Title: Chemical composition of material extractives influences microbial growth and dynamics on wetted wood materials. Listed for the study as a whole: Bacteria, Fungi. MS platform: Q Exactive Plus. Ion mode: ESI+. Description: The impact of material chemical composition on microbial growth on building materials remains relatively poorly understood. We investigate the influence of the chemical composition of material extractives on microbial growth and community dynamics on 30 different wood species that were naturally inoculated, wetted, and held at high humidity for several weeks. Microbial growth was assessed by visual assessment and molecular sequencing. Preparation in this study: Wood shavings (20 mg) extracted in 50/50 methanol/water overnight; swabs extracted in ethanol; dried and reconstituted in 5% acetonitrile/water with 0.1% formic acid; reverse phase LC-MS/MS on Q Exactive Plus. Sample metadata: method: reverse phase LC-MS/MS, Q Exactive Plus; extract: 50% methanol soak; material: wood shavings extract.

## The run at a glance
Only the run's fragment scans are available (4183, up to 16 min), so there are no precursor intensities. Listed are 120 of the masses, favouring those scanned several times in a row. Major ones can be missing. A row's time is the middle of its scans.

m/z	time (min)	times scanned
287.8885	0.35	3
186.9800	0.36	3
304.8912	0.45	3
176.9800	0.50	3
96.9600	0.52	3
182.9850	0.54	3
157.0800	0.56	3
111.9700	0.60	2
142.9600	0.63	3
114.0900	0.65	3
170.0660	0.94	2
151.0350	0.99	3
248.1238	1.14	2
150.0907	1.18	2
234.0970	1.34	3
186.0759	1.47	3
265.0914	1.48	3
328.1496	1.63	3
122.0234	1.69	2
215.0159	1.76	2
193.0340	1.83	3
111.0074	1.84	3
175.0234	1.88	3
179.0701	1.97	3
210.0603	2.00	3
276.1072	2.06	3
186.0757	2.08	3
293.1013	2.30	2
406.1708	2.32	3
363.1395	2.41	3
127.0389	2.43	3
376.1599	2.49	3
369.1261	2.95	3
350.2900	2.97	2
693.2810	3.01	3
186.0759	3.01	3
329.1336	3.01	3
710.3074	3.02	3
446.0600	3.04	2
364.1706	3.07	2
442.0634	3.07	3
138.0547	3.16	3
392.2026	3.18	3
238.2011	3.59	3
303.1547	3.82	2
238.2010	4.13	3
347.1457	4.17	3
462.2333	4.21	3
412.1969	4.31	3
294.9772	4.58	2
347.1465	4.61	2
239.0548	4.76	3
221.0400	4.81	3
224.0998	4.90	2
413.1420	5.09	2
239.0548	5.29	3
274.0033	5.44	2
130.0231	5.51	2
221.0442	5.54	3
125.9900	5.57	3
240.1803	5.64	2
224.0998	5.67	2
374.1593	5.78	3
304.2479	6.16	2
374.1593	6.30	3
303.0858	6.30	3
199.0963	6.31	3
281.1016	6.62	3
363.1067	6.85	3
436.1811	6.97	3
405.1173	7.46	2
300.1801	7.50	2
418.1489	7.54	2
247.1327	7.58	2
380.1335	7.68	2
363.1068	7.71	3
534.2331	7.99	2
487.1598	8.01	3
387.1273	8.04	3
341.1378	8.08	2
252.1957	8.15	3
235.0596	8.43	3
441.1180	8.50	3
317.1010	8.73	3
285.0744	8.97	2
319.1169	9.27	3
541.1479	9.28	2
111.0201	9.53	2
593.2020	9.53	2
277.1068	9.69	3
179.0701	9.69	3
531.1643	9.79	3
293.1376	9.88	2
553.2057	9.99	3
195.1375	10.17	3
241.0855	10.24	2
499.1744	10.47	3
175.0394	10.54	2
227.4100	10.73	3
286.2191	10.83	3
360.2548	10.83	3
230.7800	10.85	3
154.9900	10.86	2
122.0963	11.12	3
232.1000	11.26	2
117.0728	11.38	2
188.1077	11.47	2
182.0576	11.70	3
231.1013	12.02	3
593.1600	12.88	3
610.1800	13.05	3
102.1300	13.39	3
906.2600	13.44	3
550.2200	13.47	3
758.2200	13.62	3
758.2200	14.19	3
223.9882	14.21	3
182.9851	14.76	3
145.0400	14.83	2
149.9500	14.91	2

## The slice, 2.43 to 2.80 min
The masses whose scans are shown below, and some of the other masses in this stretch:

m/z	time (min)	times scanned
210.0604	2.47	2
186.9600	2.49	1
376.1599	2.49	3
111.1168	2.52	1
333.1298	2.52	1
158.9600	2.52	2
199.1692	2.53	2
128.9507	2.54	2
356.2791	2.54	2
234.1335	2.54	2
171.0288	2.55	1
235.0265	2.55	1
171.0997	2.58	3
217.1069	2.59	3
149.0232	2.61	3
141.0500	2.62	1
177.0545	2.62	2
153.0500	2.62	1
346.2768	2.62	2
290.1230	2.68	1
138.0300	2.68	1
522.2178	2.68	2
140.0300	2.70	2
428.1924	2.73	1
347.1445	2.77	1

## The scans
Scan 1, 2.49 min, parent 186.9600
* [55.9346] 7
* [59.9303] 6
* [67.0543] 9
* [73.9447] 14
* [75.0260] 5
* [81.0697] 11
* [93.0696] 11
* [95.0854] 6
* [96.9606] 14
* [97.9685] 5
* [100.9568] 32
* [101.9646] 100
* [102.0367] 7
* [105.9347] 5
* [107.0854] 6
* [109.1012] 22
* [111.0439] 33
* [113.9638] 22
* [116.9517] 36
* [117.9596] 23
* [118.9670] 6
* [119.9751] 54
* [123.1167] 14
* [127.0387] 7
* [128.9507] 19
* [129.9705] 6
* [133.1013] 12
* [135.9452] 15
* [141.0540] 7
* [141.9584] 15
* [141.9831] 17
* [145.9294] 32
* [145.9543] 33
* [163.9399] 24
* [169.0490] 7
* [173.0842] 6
Likely inorganic or metal-containing ion. Estimated probability 0.80.

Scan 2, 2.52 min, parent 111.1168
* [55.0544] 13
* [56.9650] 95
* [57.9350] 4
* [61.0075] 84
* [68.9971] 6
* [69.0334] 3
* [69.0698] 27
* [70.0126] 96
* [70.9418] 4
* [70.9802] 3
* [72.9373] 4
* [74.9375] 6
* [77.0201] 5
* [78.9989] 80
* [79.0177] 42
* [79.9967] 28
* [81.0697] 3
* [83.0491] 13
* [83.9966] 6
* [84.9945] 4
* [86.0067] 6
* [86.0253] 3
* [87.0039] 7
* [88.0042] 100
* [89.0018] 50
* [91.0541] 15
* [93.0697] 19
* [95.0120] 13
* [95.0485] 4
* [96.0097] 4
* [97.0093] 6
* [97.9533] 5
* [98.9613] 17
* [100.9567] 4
Ion formula probably C8H15+. Possibly formed in the source. Much of the strong signal is not assigned to this ion.

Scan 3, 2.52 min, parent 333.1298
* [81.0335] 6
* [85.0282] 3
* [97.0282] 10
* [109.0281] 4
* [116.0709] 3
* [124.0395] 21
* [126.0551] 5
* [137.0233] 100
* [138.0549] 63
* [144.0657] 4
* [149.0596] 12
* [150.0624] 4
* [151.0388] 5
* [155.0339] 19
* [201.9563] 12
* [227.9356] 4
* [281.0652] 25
Tentative formulas, best first: C13H21N2O8+ 0.12.

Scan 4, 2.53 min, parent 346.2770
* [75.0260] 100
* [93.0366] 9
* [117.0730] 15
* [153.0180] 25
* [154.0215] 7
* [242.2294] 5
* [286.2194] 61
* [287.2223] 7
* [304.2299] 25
Tentative formulas, best first: C19H40NO2S+ 0.13. Mass differences fit C3H6 to 304.2299.

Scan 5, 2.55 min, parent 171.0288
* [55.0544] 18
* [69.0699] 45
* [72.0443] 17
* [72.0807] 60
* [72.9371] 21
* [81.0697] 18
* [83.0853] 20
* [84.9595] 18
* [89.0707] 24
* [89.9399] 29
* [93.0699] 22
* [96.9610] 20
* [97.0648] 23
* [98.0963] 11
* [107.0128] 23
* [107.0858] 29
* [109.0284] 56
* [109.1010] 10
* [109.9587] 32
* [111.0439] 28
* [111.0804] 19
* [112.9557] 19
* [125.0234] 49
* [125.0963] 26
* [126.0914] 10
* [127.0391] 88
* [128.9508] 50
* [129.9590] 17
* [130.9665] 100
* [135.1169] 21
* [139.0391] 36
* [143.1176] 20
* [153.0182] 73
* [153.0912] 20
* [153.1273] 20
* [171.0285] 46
C7H7O5+; most likely C7H6O5 as [M+H]+. No structure assigned. Much of the strong signal is not assigned to this ion.

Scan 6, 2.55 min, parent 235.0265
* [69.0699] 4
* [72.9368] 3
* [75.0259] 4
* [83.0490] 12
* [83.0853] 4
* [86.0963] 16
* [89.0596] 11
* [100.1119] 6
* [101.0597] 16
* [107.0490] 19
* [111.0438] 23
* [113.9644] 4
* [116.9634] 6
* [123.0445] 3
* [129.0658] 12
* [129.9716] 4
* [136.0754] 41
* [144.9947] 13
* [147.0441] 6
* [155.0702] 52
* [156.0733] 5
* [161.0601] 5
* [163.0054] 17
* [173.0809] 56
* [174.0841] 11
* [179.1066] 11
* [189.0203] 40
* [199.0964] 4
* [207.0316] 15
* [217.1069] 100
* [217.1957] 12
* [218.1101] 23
Mass differences fit CO to 207.0316, CH2O2 to 189.0203, SO3 to 155.0702. Low-mass fragments fit 89.0596 C4H9O2+.

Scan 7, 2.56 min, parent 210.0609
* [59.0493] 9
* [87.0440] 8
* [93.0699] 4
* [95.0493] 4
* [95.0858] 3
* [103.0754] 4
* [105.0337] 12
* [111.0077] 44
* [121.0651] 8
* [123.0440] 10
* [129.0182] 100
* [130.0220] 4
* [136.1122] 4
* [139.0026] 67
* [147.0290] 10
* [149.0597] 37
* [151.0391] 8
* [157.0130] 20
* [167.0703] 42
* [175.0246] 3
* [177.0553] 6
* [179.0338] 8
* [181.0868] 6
[M+NH4]+ of C6H8O7; best candidate, uncertain: Citric acid, O=C(O)CC(O)(CC(=O)O)C(=O)O. Estimated probability 0.64. Likely class: Carboxylic acids and derivatives.
Peak assignments: m/z 59.0493 C3H7O+ (loss of C3H5NO6); m/z 87.0440 C4H7O2+ (loss of C2H5NO5); m/z 103.0754 C5H11O2+ (loss of CHNO5); m/z 111.0077 C5H3O3+; m/z 129.0182 C5H5O4+; m/z 147.0290 C5H7O5+ (loss of CH5NO2); m/z 157.0130 C6H5O5+ (loss of 2 H2O + NH3)
Structure candidates for C6H8O7 [M+NH4]+, most likely first: Citric acid, O=C(O)CC(O)(CC(=O)O)C(=O)O: 64%; 2-(dioxiran-3-ylmethyl)-2-hydroxybutanedioic acid, O=C(O)CC(O)(CC1OO1)C(=O)O: 6%; 2-[(3R)-3,5,5-trihydroxy-2-oxooxolan-3-yl]acetic acid, O=C(O)CC1(O)CC(O)(O)OC1=O: 5%; 2-(1-hydroperoxyethenyl)-2-hydroxybutanedioic acid, C=C(OO)C(O)(CC(=O)O)C(=O)O: 5%; not listed: 20%

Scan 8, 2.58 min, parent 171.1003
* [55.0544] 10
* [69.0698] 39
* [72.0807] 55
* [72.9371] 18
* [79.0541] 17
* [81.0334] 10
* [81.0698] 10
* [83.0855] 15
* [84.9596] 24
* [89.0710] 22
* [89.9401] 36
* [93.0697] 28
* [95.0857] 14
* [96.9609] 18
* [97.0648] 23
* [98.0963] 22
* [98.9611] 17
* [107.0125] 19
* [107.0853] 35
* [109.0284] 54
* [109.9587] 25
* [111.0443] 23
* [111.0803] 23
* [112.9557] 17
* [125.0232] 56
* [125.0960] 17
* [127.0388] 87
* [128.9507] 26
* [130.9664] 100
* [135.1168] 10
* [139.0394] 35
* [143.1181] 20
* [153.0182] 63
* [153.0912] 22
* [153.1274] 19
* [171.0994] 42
Composition C9H15O3+; not identified further. A better scan would help confirm this. Much of the strong signal is not assigned to this ion.

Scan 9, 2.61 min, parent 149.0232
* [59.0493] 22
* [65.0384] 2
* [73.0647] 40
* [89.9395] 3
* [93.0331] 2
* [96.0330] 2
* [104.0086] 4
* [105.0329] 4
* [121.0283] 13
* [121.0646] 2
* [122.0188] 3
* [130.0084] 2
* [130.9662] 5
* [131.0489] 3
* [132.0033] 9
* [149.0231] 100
Ion formula probably C8H5O3+. A better scan would help confirm this.

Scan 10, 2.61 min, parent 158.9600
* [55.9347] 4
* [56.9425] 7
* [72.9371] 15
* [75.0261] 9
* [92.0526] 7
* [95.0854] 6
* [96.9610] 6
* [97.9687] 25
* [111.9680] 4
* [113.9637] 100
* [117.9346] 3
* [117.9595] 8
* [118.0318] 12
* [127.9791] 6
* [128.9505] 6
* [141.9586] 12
Likely inorganic or metal-containing ion. Estimated probability 0.80.

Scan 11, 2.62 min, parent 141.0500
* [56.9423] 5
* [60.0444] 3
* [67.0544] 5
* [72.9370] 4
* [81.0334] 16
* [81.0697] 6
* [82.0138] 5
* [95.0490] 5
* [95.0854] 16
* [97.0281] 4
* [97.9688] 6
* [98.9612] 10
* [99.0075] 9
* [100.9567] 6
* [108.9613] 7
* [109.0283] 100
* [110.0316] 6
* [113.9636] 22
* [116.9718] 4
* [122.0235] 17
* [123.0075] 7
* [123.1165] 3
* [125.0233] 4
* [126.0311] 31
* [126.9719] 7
Low-mass fragments fit 67.0544 C5H7+.

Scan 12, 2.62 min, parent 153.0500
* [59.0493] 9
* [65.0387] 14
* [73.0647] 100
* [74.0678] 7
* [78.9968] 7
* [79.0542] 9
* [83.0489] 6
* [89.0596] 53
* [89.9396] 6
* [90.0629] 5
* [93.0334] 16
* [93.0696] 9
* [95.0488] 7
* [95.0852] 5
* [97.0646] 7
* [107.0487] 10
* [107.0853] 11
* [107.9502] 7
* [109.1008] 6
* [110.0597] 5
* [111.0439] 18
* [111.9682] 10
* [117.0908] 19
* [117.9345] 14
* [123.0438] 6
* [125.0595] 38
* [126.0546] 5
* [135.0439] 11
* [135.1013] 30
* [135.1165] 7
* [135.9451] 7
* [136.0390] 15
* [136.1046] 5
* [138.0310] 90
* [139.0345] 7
Low-mass fragments fit 79.0542 C6H7+, 65.0387 C5H5+.

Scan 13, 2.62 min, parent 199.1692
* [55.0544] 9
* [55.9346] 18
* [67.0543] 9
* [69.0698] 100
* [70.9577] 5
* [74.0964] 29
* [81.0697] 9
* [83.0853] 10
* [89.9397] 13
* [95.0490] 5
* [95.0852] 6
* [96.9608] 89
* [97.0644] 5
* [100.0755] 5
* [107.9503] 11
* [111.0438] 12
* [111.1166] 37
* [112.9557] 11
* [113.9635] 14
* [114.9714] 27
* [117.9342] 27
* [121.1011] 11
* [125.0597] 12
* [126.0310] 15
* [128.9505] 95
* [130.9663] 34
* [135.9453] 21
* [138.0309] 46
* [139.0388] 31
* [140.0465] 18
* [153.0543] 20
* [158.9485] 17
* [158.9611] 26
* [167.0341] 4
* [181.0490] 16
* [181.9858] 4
C12H23O2+; most likely C12H22O2 as [M+H]+. No structure assigned. Much of the strong signal is not assigned to this ion.

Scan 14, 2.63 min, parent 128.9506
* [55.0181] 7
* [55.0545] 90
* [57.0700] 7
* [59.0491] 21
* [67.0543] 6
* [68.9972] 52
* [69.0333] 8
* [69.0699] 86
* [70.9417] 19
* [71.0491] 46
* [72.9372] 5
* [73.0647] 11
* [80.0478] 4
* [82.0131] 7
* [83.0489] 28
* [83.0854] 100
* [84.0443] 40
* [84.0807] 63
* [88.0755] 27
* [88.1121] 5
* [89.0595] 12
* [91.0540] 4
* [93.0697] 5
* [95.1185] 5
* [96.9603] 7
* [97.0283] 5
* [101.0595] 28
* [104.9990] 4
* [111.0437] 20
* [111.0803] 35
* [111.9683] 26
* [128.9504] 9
Not annotated.

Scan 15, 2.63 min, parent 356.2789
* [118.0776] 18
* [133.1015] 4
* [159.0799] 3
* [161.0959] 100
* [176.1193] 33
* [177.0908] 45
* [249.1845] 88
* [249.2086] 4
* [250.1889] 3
[M+NH4]+ of C20H34O4; best candidate, uncertain: 1,4-bis(2-tert-butylperoxypropan-2-yl)benzene, CC(C)(C)OOC(C)(C)c1ccc(C(C)(C)OOC(C)(C)C)cc1. Estimated probability 0.57.
Peak assignments: m/z 161.0959 C11H13O+; m/z 177.0908 C11H13O2+
Structure candidates for C20H34O4 [M+NH4]+, most likely first: 1,4-bis(2-tert-butylperoxypropan-2-yl)benzene, CC(C)(C)OOC(C)(C)c1ccc(C(C)(C)OOC(C)(C)C)cc1: 57%; not listed: 43%

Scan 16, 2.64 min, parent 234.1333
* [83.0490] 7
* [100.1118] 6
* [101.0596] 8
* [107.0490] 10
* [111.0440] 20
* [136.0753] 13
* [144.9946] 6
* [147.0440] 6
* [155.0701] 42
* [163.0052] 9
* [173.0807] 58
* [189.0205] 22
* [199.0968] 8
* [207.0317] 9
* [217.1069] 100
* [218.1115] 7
Composition C10H20NO5+; not identified further. Estimated probability 1.00.
Peak assignments: m/z 83.0490 C5H7O+ (loss of C5H13NO4); m/z 101.0596 C5H9O2+ (loss of C5H11NO3); m/z 107.0490 C7H7O+; m/z 111.0440 C6H7O2+; m/z 155.0701 C8H11O3+; m/z 173.0807 C8H13O4+ (loss of C2H7NO); m/z 199.0968 C10H15O4+ (loss of H2O + NH3); m/z 217.1069 C10H17O5+ (loss of NH3)

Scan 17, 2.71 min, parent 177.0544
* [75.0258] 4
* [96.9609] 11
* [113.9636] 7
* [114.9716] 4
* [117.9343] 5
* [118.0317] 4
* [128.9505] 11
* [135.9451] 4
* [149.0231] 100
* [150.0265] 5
[M+H-H2O]+ of C10H10O4; best candidate, uncertain: Monoethyl phthalate, CCOC(=O)c1ccccc1C(=O)O. Estimated probability 0.52.
Peak assignments: m/z 149.0231 C8H5O3+ (loss of C2H4)
Structure candidates for C10H10O4 [M+H-H2O]+, most likely first: Monoethyl phthalate, CCOC(=O)c1ccccc1C(=O)O: 52%; not listed: 48%

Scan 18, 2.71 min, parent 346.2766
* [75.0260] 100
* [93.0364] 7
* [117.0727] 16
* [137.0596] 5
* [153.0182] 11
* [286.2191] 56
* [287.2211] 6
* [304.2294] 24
Tentative formulas, best first: C19H40NO2S+ 0.29. Mass differences fit C3H6 to 304.2294.

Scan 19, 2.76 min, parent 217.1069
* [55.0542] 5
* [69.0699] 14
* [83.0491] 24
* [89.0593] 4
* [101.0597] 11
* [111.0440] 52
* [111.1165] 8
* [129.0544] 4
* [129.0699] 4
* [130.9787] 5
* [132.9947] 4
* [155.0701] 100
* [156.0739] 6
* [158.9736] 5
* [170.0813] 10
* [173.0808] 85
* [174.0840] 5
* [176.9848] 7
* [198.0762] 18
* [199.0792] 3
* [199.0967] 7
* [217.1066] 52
[M+H]+ of C10H16O5; best candidate, uncertain: Lactone G (AA-DEG), O=C1CCCCC(=O)OCCOCCO1. Estimated probability 0.60.
Peak assignments: m/z 55.0542 C4H7+ (loss of C6H10O5); m/z 69.0699 C5H9+ (loss of C5H8O5); m/z 83.0491 C5H7O+ (loss of C5H10O4); m/z 89.0593 C4H9O2+ (loss of C6H8O3); m/z 101.0597 C5H9O2+ (loss of C5H8O3); m/z 111.0440 C6H7O2+ (loss of C4H10O3); m/z 111.1165 C8H15+ (loss of C2H2O5); m/z 155.0701 C8H11O3+ (loss of C2H6O2); m/z 173.0808 C8H13O4+ (loss of C2H4O); m/z 199.0967 C10H15O4+ (loss of H2O); m/z 217.1066 C10H17O5+ (precursor)
Structure candidates for C10H16O5 [M+H]+, most likely first: Lactone G (AA-DEG), O=C1CCCCC(=O)OCCOCCO1: 60%; not listed: 40%

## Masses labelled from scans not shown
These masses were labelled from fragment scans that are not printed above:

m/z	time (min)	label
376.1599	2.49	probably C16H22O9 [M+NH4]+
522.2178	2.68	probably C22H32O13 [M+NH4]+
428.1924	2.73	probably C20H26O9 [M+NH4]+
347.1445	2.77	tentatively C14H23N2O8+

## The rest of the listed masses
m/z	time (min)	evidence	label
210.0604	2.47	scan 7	tentatively Citric acid, C6H8O7 [M+NH4]+
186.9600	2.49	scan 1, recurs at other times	probably an inorganic or metal-containing ion (perhaps background, or a peak's tail)
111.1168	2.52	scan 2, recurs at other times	tentatively C8H15+ (the spectrum may be mixed) (perhaps background, or a peak's tail)
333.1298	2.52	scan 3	unassigned
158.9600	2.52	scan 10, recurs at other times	probably an inorganic or metal-containing ion (perhaps background, or a peak's tail)
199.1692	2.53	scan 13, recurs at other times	probably C12H22O2 [M+H]+ (the spectrum may be mixed) (perhaps background, or a peak's tail)
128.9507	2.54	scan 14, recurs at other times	unassigned (perhaps background, or a peak's tail)
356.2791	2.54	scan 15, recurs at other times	tentatively 1,4-bis(2-tert-butylperoxypropan-2-yl)benzene, C20H34O4 [M+NH4]+, usually a lab contaminant (perhaps background, or a peak's tail)
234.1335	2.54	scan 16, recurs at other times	C10H20NO5+ (perhaps background, or a peak's tail)
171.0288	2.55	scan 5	probably C7H6O5 [M+H]+ (the spectrum may be mixed)
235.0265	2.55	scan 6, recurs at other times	unassigned (perhaps background, or a peak's tail)
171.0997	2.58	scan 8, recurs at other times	probably C9H15O3+ (the spectrum may be mixed) (perhaps background, or a peak's tail)
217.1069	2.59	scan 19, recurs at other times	tentatively Lactone G (AA-DEG), C10H16O5 [M+H]+, usually a lab contaminant (perhaps background, or a peak's tail)
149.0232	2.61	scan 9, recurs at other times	tentatively C8H5O3+ (perhaps background, or a peak's tail)
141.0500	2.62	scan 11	unassigned
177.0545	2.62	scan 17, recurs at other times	tentatively Monoethyl phthalate, C10H10O4 [M+H-H2O]+, usually a lab contaminant (perhaps background, or a peak's tail)
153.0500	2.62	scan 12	unassigned
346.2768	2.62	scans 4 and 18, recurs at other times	unassigned (perhaps background, or a peak's tail)
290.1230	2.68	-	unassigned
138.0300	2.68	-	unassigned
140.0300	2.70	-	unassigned